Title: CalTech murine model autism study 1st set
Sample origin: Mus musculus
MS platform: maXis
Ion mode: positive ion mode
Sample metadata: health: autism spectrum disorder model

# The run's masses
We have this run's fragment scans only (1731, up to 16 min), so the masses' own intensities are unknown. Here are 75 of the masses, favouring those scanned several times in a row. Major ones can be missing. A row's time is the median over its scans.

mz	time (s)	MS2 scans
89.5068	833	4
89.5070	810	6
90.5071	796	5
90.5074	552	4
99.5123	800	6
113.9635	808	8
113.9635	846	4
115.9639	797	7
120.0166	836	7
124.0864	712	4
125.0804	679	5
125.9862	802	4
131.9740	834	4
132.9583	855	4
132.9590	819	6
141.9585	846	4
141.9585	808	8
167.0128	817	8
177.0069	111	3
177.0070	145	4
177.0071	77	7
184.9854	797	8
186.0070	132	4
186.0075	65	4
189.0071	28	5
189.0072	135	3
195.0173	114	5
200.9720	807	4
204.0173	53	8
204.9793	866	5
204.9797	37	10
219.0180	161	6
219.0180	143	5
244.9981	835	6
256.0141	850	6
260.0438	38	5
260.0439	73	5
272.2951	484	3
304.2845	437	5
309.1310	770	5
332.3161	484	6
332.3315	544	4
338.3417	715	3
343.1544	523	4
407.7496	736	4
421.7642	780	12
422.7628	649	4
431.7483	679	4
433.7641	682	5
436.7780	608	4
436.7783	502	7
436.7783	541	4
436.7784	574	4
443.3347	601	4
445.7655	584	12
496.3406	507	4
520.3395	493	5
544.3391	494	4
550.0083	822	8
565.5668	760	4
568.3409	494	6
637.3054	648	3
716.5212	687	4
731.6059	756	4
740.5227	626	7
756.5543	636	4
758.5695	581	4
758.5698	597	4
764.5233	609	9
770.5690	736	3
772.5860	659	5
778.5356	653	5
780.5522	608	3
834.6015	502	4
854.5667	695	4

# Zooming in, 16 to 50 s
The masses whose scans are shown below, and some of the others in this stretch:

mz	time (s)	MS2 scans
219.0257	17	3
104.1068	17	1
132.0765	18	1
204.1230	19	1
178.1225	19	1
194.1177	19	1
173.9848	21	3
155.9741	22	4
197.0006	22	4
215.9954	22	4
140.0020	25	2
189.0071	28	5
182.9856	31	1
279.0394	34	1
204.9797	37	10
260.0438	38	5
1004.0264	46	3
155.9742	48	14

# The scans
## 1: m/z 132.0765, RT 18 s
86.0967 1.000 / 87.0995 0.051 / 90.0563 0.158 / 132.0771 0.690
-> Ion formula probably C4H10N3O2+. A better scan would help confirm this.

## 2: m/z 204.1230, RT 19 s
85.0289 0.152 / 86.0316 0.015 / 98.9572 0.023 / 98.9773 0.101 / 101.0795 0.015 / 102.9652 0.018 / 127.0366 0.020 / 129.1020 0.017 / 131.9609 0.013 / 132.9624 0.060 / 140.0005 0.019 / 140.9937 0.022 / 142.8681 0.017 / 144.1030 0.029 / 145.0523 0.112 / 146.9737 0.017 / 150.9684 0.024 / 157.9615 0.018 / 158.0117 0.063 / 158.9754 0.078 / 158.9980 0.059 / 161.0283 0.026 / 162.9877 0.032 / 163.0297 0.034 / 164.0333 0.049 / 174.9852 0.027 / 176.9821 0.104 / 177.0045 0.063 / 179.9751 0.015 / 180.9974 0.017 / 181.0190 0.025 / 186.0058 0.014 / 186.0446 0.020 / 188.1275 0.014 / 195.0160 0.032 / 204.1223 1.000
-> Ion formula probably C9H18NO4+.

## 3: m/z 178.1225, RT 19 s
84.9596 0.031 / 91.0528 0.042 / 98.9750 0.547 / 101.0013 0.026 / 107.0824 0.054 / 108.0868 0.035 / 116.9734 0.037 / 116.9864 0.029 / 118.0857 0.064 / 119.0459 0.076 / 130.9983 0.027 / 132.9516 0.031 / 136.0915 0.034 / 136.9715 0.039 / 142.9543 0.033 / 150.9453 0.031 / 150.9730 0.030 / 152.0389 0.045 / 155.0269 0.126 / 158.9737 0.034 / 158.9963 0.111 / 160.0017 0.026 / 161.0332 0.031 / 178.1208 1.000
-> Ion formula probably C11H16NO+.

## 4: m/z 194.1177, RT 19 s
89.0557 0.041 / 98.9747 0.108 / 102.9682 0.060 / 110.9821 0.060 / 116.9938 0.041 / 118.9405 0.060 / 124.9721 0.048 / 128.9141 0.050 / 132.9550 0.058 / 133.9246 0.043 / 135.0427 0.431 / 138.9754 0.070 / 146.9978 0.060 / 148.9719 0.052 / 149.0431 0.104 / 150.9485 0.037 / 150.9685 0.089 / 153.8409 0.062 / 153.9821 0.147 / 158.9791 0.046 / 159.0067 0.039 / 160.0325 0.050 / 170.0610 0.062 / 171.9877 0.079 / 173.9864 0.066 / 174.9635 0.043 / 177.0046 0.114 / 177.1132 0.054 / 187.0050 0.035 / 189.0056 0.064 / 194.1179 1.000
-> C11H16NO2+; most likely C11H15NO2 as [M+H]+. No structure assigned.

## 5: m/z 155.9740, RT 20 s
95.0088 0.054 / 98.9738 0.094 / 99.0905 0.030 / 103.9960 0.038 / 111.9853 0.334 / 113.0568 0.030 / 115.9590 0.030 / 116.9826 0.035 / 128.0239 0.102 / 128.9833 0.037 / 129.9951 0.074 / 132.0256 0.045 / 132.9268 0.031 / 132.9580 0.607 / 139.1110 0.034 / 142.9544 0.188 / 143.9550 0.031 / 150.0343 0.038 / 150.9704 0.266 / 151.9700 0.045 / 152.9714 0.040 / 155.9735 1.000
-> Likely inorganic or metal-containing ion.

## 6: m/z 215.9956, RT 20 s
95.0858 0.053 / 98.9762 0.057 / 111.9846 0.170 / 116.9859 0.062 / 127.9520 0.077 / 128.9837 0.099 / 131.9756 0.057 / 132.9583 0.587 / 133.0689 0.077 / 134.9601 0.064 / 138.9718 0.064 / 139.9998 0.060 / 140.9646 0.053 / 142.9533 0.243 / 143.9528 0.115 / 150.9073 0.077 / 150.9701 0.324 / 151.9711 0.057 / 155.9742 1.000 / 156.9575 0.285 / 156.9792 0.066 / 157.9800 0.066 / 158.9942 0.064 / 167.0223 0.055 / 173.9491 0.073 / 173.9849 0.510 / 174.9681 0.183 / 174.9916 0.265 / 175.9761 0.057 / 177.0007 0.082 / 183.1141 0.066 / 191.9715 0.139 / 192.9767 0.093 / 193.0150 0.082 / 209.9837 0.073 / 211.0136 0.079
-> Ion formula probably C7H6NO5S+.
Fragment ions:
  111.9846 = C4H2NOS+
  131.9756 = C3H2NO3S+
  132.9583 = C3HO4S+
  150.9701 = C3H3O5S+
  173.9491 = C4NO5S+
  173.9849 = C5H4NO4S+
  174.9681 = C5H3O5S+
  174.9916 = C5H5NO4S+•

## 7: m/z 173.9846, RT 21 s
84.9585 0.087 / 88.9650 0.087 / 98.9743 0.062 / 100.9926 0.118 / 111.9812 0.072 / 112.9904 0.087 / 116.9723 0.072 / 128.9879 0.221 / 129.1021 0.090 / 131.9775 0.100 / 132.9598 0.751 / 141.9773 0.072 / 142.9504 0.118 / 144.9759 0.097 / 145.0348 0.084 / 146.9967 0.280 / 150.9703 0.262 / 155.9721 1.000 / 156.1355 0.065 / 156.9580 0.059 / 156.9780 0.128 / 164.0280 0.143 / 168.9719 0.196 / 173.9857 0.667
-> Likely inorganic or metal-containing ion.

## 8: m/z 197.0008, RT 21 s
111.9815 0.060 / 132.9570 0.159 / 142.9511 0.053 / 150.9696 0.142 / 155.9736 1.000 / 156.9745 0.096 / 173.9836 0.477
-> Likely inorganic or metal-containing ion.

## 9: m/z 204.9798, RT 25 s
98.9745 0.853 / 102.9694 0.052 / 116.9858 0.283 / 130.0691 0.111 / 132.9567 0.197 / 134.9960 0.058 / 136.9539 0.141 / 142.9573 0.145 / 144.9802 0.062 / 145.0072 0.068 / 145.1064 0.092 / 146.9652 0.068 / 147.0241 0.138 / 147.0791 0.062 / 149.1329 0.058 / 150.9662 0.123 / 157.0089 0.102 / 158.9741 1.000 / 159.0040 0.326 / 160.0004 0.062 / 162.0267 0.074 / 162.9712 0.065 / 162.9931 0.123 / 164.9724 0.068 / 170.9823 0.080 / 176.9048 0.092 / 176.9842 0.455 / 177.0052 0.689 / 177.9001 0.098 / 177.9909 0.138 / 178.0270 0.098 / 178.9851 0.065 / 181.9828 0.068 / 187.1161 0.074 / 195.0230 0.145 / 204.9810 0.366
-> Ion formula probably C6H5O6S+.

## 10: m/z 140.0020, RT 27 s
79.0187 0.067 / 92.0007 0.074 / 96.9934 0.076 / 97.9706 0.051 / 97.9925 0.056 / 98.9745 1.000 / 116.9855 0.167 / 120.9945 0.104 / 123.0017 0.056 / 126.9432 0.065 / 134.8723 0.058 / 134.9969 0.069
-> Likely inorganic or metal-containing ion.

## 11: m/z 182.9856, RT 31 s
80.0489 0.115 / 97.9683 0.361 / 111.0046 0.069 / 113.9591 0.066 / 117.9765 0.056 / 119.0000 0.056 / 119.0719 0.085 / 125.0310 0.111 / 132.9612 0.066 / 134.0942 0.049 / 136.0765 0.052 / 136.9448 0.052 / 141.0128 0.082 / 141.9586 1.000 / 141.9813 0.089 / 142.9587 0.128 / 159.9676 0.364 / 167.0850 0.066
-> Likely iron adduct ion: FeC5H7N2O2+.

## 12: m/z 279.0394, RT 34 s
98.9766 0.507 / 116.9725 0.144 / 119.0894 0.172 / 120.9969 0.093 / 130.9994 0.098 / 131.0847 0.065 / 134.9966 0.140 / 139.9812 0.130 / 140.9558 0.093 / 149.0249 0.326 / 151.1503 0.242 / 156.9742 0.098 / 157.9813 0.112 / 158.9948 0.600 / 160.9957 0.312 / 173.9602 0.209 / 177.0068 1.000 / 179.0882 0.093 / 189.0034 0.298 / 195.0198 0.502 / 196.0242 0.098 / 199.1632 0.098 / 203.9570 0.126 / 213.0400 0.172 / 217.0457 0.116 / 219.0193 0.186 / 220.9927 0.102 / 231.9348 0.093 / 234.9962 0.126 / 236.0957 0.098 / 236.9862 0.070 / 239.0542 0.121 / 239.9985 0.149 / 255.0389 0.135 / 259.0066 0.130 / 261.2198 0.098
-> Mass differences fit C6H12O6 to 98.9766. Formula: undetermined. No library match.

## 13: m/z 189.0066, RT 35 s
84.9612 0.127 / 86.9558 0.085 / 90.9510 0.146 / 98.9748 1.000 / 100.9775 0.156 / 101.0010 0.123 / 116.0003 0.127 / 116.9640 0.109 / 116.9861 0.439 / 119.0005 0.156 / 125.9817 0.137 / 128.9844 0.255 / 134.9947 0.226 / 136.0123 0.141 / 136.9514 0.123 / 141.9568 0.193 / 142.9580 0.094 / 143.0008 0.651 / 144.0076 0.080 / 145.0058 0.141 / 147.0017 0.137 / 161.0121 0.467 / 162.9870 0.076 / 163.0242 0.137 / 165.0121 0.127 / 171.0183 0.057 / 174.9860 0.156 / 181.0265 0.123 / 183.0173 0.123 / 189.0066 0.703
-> Ion formula probably C6H6ClN2O3+. A better scan would help confirm this.

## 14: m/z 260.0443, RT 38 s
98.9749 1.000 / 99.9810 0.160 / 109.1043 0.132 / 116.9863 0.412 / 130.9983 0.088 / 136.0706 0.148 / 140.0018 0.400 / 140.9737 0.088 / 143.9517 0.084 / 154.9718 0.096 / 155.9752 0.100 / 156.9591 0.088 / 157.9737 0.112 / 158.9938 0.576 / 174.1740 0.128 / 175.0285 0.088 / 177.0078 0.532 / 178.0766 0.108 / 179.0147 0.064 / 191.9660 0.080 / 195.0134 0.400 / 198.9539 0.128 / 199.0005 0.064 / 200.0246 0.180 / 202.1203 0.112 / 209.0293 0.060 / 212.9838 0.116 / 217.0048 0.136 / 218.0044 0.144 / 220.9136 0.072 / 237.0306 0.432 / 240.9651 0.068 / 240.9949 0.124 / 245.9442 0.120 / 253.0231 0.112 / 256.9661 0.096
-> Likely calcium adduct ion: CaC8H14NO6+. A better scan would help confirm this.

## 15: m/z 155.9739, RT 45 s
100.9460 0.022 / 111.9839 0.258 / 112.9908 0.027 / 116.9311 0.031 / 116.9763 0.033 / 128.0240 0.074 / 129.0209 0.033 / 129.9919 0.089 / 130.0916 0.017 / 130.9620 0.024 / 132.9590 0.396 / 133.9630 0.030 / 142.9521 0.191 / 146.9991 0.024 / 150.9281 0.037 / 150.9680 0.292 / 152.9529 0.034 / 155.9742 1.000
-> Likely inorganic or metal-containing ion.

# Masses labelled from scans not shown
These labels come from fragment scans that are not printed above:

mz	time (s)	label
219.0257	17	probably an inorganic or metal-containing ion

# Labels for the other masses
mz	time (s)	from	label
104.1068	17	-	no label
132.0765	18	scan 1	tentatively C4H10N3O2+
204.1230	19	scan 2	tentatively C9H18NO4+
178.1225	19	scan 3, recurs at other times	tentatively C11H16NO+ (perhaps background, or a peak's tail)
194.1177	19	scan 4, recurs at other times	probably C11H15NO2 [M+H]+ (perhaps background, or a peak's tail)
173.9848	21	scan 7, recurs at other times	probably an inorganic or metal-containing ion (perhaps background, or a peak's tail)
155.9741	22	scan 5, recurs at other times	probably an inorganic or metal-containing ion (perhaps background, or a peak's tail)
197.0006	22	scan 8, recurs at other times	probably an inorganic or metal-containing ion (perhaps background, or a peak's tail)
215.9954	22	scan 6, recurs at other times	tentatively C7H6NO5S+ (perhaps background, or a peak's tail)
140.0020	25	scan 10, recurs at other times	probably an inorganic or metal-containing ion (perhaps background, or a peak's tail)
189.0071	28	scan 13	tentatively C6H6ClN2O3+
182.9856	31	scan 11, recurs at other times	probably an iron adduct ion (perhaps background, or a peak's tail)
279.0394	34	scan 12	no label
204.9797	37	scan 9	tentatively C6H5O6S+
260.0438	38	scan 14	probably a calcium adduct ion
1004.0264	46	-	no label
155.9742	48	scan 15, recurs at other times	probably an inorganic or metal-containing ion (perhaps background, or a peak's tail)